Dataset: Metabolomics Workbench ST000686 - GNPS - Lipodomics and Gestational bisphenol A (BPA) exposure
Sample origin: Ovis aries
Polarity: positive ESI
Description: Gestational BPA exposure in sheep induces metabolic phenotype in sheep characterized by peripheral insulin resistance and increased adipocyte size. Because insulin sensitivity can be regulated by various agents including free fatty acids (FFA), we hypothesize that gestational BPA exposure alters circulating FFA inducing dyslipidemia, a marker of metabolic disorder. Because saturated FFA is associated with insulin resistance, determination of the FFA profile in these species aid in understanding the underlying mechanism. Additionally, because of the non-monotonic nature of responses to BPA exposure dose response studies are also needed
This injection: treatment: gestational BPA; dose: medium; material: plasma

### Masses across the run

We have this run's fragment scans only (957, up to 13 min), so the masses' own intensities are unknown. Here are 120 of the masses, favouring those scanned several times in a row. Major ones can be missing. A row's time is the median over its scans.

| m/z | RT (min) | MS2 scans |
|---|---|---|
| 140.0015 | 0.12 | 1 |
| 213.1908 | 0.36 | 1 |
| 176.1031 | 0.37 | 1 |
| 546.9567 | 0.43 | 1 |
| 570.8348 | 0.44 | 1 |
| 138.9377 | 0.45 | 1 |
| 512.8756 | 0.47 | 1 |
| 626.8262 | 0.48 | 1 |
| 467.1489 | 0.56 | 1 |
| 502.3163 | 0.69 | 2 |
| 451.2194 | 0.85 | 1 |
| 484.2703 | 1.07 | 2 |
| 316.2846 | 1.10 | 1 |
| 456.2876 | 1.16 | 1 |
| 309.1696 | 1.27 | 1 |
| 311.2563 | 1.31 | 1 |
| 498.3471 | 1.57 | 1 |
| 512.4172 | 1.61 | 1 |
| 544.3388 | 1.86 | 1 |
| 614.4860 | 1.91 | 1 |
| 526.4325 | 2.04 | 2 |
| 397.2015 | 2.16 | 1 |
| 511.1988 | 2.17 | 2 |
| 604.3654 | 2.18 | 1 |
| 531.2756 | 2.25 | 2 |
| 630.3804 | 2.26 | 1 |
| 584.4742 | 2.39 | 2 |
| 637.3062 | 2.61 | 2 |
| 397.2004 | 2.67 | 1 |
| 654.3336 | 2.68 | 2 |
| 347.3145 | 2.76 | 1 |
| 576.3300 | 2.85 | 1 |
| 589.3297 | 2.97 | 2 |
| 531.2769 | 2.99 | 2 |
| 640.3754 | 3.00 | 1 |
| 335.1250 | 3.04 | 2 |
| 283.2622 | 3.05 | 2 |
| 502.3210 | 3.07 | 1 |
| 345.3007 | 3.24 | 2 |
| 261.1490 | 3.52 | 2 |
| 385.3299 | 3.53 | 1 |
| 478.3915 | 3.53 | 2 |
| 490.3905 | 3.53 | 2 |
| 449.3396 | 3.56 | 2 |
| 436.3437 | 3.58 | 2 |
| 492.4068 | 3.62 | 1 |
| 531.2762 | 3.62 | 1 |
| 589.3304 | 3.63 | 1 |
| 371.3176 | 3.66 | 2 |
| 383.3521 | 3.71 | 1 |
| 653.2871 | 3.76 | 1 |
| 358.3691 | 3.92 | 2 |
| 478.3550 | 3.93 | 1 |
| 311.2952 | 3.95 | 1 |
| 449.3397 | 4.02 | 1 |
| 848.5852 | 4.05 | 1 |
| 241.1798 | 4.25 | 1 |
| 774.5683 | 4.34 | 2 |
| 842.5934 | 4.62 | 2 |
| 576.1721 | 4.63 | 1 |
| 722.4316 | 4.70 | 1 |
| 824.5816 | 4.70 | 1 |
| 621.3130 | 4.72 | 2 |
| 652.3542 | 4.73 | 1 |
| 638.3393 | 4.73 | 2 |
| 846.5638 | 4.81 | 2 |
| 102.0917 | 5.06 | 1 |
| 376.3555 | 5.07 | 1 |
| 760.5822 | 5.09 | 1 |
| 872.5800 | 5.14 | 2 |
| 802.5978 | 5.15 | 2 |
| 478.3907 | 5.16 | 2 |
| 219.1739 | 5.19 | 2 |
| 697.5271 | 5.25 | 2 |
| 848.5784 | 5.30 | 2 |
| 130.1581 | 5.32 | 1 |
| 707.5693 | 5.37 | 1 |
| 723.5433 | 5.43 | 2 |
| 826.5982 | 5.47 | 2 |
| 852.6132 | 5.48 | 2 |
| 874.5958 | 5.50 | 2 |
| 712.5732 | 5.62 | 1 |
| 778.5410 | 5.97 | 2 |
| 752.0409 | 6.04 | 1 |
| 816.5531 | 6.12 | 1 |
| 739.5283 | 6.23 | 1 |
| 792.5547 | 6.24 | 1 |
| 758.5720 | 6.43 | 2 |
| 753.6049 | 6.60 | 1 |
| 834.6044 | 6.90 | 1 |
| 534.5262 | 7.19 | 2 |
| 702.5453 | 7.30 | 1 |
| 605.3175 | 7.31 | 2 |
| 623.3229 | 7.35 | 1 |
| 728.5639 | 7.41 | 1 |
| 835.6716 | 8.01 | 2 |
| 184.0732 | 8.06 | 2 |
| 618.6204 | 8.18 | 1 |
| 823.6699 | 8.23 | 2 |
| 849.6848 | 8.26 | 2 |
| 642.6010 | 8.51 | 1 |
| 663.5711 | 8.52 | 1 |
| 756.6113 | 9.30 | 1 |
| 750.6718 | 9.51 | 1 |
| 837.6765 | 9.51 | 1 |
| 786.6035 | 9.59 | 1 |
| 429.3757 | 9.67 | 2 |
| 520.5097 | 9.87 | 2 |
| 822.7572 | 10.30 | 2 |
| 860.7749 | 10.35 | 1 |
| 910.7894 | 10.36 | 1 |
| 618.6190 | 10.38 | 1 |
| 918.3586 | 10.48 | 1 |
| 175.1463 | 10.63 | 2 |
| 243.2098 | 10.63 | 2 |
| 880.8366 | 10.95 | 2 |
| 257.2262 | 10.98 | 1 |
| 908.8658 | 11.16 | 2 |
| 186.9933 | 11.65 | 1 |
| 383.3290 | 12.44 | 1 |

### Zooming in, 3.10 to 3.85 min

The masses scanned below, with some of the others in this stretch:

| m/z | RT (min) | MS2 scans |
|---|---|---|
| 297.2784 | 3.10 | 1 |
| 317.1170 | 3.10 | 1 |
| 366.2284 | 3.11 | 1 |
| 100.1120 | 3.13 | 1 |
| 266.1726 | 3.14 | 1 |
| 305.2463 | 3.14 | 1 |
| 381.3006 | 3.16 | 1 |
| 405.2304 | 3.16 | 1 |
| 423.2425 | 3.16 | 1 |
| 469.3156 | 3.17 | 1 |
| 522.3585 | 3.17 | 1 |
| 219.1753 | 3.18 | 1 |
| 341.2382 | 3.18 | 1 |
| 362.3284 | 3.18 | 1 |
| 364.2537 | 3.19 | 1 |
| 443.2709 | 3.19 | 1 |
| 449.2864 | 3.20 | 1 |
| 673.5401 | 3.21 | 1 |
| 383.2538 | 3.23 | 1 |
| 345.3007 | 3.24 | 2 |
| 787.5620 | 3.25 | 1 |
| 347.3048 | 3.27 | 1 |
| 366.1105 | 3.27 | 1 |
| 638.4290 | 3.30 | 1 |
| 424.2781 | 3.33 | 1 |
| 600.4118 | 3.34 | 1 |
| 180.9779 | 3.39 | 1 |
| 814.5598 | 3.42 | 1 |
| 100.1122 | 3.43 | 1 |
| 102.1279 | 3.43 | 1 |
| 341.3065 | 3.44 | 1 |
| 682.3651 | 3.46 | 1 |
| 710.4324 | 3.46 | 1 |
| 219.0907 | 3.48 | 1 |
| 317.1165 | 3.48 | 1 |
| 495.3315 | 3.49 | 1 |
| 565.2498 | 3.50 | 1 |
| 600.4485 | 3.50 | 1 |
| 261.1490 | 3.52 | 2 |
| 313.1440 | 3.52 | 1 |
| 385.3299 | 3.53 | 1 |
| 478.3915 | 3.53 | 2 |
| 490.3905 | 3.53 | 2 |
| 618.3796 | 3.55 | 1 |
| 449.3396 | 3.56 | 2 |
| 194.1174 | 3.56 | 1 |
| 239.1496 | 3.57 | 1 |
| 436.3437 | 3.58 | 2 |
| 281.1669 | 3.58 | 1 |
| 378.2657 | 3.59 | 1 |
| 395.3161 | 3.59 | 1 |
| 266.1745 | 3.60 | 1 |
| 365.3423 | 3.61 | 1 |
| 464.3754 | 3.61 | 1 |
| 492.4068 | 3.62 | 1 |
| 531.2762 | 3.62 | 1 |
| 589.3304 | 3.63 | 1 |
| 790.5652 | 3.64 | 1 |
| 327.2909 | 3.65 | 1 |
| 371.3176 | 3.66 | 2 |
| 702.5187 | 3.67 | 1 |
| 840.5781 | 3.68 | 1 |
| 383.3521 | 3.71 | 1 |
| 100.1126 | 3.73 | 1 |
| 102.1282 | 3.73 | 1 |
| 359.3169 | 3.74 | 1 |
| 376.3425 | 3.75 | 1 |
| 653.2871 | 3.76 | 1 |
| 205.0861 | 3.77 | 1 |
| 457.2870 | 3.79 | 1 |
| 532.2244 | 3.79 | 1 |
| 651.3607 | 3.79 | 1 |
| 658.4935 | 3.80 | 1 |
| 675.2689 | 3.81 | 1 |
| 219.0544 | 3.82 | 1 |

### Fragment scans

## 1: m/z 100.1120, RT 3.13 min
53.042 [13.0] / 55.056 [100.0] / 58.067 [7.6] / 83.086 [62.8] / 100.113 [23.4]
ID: The ion is C6H14N+. Much of the strong signal is not assigned to this ion.

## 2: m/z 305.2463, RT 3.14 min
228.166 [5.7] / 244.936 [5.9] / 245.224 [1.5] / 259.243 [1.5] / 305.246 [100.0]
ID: The ion is C18H34NaO2+. Another ion of the same compound would help confirm this.

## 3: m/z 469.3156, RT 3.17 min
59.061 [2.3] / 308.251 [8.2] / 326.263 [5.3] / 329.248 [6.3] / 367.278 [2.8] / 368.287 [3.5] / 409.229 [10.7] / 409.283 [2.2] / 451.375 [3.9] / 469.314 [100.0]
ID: Ion formula probably C24H46NaO7+. Another ion of the same compound would help confirm this.

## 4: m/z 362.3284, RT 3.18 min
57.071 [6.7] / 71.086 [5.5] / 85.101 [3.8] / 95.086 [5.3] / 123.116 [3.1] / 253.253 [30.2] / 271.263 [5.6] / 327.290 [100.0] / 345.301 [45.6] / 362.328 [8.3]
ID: Probably MG 17:0, C20H40O4, as [M+NH4]+. Confidence 0.83.
Peaks:
  362.328 C20H44NO4+ precursor
  345.301 C20H41O4+ (NH3 lost)
  327.290 C20H39O3+ (H2O + NH3 lost)
  271.263 C17H35O2+ (C3H9NO2 lost)
  253.253 C17H33O+
  95.086 C7H11+
  71.086 C5H11+
  57.071 C4H9+

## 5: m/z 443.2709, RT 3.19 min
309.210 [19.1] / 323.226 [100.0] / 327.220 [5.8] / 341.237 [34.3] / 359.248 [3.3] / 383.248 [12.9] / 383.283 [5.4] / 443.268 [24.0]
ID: Losses from the precursor: C2H4O2 to 383.248. Ranked ion formulas (unconfirmed): C20H45O6P2+ 0.08.

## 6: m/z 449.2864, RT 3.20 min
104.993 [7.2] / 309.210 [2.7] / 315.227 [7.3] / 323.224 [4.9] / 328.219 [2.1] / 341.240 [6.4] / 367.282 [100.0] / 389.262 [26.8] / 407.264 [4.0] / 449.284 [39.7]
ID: Losses from the precursor: C2H4O2 to 389.262. Ranked ion formulas (unconfirmed): C21H41N2O8+ 0.27.

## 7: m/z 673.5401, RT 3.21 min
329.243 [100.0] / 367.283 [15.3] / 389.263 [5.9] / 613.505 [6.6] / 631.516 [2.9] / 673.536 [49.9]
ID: Ranked ion formulas (unconfirmed): C37H73N2O8+ 0.09.

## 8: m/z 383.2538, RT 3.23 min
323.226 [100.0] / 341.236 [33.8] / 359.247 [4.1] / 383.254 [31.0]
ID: Ion formula probably C20H40KO4+. Another ion of the same compound would help confirm this. Much of the strong signal is not assigned to this ion.

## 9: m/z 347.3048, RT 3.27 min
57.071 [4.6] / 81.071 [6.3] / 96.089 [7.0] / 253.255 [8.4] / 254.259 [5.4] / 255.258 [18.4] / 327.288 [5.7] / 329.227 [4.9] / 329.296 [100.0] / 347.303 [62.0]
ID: Ranked ion formulas (unconfirmed): C22H39N2O+ 0.83. Top candidate: [M+H]+ of C22H38N2O. Under C22H39N2O+: assigned ions: 329.296 C22H37N2+, 81.071 C6H9+, 57.071 C4H9+.

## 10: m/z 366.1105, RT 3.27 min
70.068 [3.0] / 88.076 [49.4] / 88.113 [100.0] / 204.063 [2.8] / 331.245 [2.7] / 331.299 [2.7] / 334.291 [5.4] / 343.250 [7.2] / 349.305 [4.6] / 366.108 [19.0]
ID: Small ions: 88.113 C5H14N+, 88.076 C4H10NO+. Ranked ion formulas (unconfirmed): C19H16N3O5+ 0.13.

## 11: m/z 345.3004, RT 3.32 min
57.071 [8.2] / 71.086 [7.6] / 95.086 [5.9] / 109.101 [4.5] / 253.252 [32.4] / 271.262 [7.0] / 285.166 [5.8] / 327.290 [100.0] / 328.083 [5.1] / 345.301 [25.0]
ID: Comes out with scan 4, and the two masses fit one molecule, C20H40O4, as [M+NH4]+ there and [M+H]+ here. A weak lead: MG 17:0, C20H40O4, [M+H]+. Confidence 0.62.
Peaks:
  345.301 C20H41O4+ precursor
  327.290 C20H39O3+ (H2O lost)
  271.262 C17H35O2+ (C3H6O2 lost)
  253.252 C17H33O+ (C3H8O3 lost)
  109.101 C8H13+
  95.086 C7H11+
  71.086 C5H11+

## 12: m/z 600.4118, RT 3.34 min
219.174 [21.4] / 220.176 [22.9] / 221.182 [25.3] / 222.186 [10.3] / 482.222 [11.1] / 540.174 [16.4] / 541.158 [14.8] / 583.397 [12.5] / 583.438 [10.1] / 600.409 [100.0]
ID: Unassigned.

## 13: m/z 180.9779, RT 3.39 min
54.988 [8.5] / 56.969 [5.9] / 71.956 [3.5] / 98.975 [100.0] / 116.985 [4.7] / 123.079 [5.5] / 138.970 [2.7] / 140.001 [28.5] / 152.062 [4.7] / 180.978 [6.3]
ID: Reads as inorganic or metal-containing ion. Confidence 0.80.

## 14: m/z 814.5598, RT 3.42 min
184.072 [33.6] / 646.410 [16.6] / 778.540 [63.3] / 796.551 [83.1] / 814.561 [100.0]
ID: Ion formula probably C44H81NO10P+. Confidence 0.83. Class: Glycerophospholipids.
Peaks:
  814.561 C44H81NO10P+ precursor
  796.551 C44H79NO9P+ (H2O lost)
  778.540 C44H77NO8P+ (2 H2O lost)
  646.410 C33H61NO9P+
  184.072 C5H15NO4P+

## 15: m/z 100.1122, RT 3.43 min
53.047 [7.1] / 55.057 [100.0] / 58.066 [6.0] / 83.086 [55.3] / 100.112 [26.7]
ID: The ion is C6H14N+. Much of the strong signal is not assigned to this ion.

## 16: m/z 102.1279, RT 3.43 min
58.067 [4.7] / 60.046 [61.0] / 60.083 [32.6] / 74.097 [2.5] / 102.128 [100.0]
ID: Ion formula probably C6H16N+.

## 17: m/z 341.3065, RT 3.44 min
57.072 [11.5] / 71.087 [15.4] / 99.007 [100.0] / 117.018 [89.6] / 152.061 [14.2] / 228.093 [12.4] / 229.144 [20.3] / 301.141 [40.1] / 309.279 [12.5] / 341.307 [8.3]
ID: Ion formula probably C21H41O3+. This spectrum alone may not be enough to confirm it.

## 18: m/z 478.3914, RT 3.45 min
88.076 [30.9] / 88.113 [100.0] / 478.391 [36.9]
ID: Ion formula probably C29H52NO4+. This scan alone may not settle the call. Confidence 0.86.
Peaks:
  478.391 C29H52NO4+ precursor
  88.113 C5H14N+
  88.076 C4H10NO+

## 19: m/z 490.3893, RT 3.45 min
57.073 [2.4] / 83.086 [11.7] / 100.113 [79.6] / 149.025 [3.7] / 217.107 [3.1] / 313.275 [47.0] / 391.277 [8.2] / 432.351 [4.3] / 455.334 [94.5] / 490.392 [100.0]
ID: Likely formula C30H51NO4 ([M+H]+, ion C30H52NO4+). Confidence 0.74.
Peaks:
  490.392 C30H52NO4+ precursor
  313.275 C19H37O3+
  100.113 C6H14N+
  83.086 C6H11+

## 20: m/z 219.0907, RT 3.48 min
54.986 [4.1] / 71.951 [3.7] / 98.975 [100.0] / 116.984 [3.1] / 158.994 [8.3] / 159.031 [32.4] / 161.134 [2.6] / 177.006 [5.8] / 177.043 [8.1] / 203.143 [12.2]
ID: Reads as metal adduct ion. Confidence 0.71.

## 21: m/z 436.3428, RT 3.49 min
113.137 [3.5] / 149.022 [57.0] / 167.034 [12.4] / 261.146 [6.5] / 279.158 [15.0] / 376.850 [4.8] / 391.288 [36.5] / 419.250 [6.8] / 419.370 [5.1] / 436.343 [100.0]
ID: Ion formula probably C26H46NO4+. This spectrum alone may not be enough to confirm it. Confidence 0.62.
Peaks:
  436.343 C26H46NO4+ precursor
  279.158 C16H23O4+
  167.034 C8H7O4+
  149.022 C8H5O3+

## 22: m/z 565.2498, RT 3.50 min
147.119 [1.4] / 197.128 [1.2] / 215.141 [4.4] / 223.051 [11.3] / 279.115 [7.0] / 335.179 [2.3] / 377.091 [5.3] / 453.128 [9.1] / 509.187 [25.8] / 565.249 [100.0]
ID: Ion formula probably C29H43O7P2+. Confidence 0.58.
Peaks:
  565.249 C29H43O7P2+ precursor
  509.187 C25H35O7P2+ (C4H8 lost)
  377.091 C15H23O7P2+

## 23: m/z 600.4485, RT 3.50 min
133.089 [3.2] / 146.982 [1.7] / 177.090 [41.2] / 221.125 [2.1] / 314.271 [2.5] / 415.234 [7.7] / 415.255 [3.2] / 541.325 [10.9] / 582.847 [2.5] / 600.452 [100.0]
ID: Ranked ion formulas (unconfirmed): C33H62NO8+ 0.22.

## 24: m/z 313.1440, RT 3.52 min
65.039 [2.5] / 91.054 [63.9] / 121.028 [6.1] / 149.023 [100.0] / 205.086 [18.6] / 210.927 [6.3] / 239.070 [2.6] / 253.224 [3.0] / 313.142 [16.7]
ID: [M+H]+ of C19H20O4; probably Benzyl butyl phthalate, CCCCOC(=O)c1ccccc1C(=O)OCc1ccccc1 or a near isomer. Confidence 0.90. Class: Benzene and substituted derivatives.
Peaks:
  313.142 C19H21O4+ precursor
  205.086 C12H13O3+
  149.023 C8H5O3+
  121.028 C7H5O2+
  91.054 C7H7+

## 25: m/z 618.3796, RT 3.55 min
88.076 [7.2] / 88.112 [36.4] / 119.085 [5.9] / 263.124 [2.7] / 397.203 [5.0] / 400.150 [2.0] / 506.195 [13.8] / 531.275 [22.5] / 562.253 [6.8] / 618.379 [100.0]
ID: Small ions: 88.112 C5H14N+, 88.076 C4H10NO+.

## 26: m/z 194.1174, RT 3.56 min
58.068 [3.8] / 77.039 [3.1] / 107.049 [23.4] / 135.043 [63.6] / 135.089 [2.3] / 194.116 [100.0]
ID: [M]+ of C11H16NO2; a weak lead is (4-carboxyphenyl)methyl-trimethylazanium, C[N+](C)(C)Cc1ccc(C(=O)O)cc1 or something close to it. Confidence 0.52.
Candidates for C11H16NO2 [M]+, with the chance of each:
  (4-carboxyphenyl)methyl-trimethylazanium, C[N+](C)(C)Cc1ccc(C(=O)O)cc1, p=0.34
  (3-carboxyphenyl)methyl-trimethylazanium, C[N+](C)(C)Cc1cccc(C(=O)O)c1, p=0.06
  something else, p=0.60
Peaks:
  194.116 C11H16NO2+ precursor
  135.043 C8H7O2+ (C3H9N lost)
  107.049 C7H7O+ (C4H9NO lost)
  77.039 C6H5+

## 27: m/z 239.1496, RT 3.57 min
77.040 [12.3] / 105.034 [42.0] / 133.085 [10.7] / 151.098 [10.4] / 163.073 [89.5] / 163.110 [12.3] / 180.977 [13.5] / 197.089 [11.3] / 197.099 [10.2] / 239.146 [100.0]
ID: Unassigned.

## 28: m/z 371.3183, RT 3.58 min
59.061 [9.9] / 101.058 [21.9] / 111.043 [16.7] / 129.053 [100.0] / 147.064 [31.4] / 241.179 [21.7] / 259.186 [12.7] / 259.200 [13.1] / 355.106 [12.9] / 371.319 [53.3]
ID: Ranked ion formulas (unconfirmed): C22H43O4+ 0.58. Top candidate: [M+H]+ of C22H42O4. Under C22H43O4+: peaks explained: 241.179 C14H25O3+, 147.064 C6H11O4+, 129.053 C6H9O3+, 111.043 C6H7O2+, 101.058 C5H9O2+. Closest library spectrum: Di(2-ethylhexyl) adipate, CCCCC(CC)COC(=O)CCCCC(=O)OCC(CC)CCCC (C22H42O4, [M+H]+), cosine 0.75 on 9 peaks; too weak to name it.

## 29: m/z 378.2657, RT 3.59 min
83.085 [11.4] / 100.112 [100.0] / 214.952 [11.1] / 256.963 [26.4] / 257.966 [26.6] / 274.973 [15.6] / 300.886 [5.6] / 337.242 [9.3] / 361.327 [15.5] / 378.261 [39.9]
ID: Likely formula C22H35NO4 ([M+H]+, ion C22H36NO4+). Confidence 0.83. Class: Benzene and substituted derivatives.
Candidates for C22H35NO4 [M+H]+, with the chance of each:
  CCCCCCCCOC(=O)c1ccccc1C(=O)OCCN(CC)CC, p=0.16
  something else, p=0.84
Peaks:
  378.261 C22H36NO4+ precursor
  100.112 C6H14N+
  83.085 C6H11+

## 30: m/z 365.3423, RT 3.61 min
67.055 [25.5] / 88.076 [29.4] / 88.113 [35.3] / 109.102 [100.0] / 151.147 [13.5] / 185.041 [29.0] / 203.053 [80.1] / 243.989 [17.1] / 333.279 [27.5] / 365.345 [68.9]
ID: Ion formula probably C24H45O2+. Another ion of the same compound would help confirm this.

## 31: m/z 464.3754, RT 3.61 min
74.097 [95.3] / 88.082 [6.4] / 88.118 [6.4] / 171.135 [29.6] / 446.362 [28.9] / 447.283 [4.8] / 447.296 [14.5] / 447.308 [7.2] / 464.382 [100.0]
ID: Losses from the precursor: H2O to 446.362. Small ions: 74.097 C4H12N+.

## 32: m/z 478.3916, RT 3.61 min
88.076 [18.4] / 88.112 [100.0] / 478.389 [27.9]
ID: Ion formula probably C29H52NO4+. Confidence 0.74.
Peaks:
  478.389 C29H52NO4+ precursor
  88.112 C5H14N+
  88.076 C4H10NO+

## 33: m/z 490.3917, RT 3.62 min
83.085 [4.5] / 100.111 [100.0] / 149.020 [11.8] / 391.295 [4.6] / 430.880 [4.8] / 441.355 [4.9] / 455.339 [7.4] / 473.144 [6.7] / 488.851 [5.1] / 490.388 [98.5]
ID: Likely formula C30H51NO4 ([M+H]+, ion C30H52NO4+). Confidence 0.84.
Peaks:
  490.388 C30H52NO4+ precursor
  100.111 C6H14N+
  83.085 C6H11+

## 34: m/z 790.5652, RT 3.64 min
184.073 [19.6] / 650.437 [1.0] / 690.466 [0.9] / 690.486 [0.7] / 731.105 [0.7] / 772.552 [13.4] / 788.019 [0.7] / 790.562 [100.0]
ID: Ion formula probably C42H81NO10P+. Confidence 0.90. Class: Glycerophospholipids.
Peaks:
  790.562 C42H81NO10P+ precursor
  772.552 C42H79NO9P+ (H2O lost)
  690.466 C36H69NO9P+
  650.437 C33H65NO9P+
  184.073 C5H15NO4P+

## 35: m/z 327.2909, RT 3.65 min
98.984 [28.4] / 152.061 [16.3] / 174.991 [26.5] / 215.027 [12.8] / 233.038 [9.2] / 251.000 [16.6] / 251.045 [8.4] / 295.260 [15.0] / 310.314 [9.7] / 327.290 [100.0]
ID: Ion formula probably C20H39O3+. This spectrum alone may not be enough to confirm it.

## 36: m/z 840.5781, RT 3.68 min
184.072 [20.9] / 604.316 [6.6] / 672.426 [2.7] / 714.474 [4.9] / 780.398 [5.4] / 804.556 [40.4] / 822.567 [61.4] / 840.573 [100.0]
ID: Losses from the precursor: H2O to 822.567, 2 H2O to 804.556.

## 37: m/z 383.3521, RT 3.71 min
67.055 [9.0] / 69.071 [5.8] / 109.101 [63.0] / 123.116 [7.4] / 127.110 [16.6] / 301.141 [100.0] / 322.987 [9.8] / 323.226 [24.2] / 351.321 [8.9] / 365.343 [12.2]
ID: Ion formula probably C24H47O3+.

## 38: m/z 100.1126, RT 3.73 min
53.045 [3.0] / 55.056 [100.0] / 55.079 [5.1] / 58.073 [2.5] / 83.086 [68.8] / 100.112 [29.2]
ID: The ion is C6H14N+. Much of the strong signal is not assigned to this ion.

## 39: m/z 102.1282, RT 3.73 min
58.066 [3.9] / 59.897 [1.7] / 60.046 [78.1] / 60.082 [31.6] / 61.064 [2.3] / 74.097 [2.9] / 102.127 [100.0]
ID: Likely formula C6H15N ([M+H]+, ion C6H16N+).

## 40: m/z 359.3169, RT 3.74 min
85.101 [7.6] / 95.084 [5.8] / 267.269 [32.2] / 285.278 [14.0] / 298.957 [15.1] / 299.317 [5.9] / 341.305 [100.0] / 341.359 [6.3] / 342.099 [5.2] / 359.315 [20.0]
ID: Probably MG 18:0, C21H42O4, as [M+H]+. Confidence 0.73.
Peaks:
  359.315 C21H43O4+ precursor
  341.305 C21H41O3+ (H2O lost)
  285.278 C18H37O2+ (C3H6O2 lost)
  267.269 C18H35O+ (C3H8O3 lost)
  95.084 C7H11+
  85.101 C6H13+

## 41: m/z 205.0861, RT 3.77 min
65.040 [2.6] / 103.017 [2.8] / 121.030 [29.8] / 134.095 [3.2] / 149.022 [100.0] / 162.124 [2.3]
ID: Likely Monobutyl phthalate, CCCCOC(=O)c1ccccc1C(=O)O (C12H14O4, [M+H-H2O]+). Confidence 0.71. Class: Benzene and substituted derivatives. This scan alone may not settle the call.
Candidates for C12H14O4 [M+H-H2O]+, with the chance of each:
  Monobutyl phthalate, CCCCOC(=O)c1ccccc1C(=O)O, p=0.71
  something else, p=0.29
Peaks:
  149.022 C8H5O3+ (*C(=O)c1ccccc1C(=O)O)

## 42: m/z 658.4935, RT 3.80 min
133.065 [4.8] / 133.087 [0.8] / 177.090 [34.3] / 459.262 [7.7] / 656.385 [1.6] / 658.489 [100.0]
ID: Ranked ion formulas (unconfirmed): C36H68NO9+ 0.12.

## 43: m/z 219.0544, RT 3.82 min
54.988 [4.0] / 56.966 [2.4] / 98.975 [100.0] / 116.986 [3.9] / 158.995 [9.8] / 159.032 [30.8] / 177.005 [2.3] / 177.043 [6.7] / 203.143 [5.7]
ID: Reads as metal adduct ion. Confidence 0.60.

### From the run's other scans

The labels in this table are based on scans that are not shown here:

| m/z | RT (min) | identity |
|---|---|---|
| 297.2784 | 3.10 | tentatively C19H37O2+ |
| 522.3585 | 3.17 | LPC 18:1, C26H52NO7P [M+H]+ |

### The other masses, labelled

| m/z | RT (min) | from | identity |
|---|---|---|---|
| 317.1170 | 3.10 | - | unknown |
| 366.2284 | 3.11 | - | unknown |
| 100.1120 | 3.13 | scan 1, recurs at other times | probably C6H14N+ (the spectrum may be mixed) (perhaps background, or a peak's tail) |
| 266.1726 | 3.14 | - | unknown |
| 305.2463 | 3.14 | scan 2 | probably C18H34NaO2+ |
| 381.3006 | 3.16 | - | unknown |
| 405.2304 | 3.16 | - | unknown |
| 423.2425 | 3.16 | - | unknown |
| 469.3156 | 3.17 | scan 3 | tentatively C24H46NaO7+ |
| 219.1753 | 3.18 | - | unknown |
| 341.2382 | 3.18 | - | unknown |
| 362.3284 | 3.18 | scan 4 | likely MG 17:0, C20H40O4 [M+NH4]+ |
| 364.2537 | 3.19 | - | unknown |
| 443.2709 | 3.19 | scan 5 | unknown |
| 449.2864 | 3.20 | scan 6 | unknown |
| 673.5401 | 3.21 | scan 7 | unknown |
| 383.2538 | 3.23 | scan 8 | tentatively C20H40KO4+ (the spectrum may be mixed) |
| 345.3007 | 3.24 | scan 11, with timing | probably [M+H]+ of the molecule that gives 362.3284 (likely MG 17:0) |
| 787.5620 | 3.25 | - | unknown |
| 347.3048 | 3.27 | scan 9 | unknown |
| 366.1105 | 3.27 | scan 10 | unknown |
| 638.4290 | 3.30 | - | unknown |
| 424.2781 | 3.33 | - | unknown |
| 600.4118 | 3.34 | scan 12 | unknown |
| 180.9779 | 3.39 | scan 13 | probably an inorganic or metal-containing ion |
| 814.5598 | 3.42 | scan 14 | tentatively C44H81NO10P+ |
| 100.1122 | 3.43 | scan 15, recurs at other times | probably C6H14N+ (the spectrum may be mixed) (perhaps background, or a peak's tail) |
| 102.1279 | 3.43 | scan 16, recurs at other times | tentatively C6H16N+ (perhaps background, or a peak's tail) |
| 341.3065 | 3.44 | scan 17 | tentatively C21H41O3+ |
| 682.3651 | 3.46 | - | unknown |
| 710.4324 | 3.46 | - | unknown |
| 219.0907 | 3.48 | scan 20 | probably a metal adduct ion |
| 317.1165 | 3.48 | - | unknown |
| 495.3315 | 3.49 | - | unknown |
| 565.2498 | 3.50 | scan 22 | tentatively C29H43O7P2+ |
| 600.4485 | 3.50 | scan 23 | unknown |
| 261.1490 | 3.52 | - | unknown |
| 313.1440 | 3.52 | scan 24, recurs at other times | likely Benzyl butyl phthalate or an isomer, C19H20O4 [M+H]+, usually a lab contaminant (perhaps background, or a peak's tail) |
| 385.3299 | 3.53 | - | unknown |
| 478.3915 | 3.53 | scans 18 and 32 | tentatively C29H52NO4+ |
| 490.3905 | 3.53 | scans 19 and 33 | probably C30H51NO4 [M+H]+ |
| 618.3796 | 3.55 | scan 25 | unknown |
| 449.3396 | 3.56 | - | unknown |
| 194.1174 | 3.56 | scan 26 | tentatively (4-carboxyphenyl)methyl-trimethylazanium or an isomer, C11H16NO2 [M]+, usually a lab contaminant |
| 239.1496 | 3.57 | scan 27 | unknown |
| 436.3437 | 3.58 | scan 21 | tentatively C26H46NO4+ |
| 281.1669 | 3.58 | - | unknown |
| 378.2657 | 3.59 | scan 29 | probably C22H35NO4 [M+H]+ |
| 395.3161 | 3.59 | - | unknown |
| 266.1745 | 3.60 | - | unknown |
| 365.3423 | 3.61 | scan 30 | tentatively C24H45O2+ |
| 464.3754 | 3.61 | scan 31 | unknown |
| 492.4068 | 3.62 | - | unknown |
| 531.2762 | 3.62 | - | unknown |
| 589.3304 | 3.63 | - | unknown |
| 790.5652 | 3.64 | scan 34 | tentatively C42H81NO10P+ |
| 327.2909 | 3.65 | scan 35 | tentatively C20H39O3+ |
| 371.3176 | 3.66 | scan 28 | unknown |
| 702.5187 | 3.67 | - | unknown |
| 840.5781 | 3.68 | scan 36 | unknown |
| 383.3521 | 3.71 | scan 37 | tentatively C24H47O3+ |
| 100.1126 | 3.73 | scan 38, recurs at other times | probably C6H14N+ (the spectrum may be mixed) (perhaps background, or a peak's tail) |
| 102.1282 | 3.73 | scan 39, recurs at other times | probably C6H15N [M+H]+ (perhaps background, or a peak's tail) |
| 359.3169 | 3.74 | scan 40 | likely MG 18:0, C21H42O4 [M+H]+ |
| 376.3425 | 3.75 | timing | probably [M+NH4]+ of the molecule that gives 359.3169 (likely MG 18:0) |
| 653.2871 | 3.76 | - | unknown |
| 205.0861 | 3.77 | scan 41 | likely Monobutyl phthalate, C12H14O4 [M+H-H2O]+, usually a lab contaminant |
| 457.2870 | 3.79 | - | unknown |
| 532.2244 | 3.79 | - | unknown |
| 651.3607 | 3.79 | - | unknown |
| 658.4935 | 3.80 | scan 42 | unknown |
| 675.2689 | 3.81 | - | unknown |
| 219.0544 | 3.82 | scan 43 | probably a metal adduct ion |

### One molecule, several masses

- At 3.18 min, 2 masses probably come from one molecule, likely MG 17:0 (C20H40O4): 362.3284 [M+NH4]+ and 345.3007 [M+H]+.
- At 3.74 min, 2 masses probably come from one molecule, likely MG 18:0 (C21H42O4): 359.3169 [M+H]+ and 376.3425 [M+NH4]+.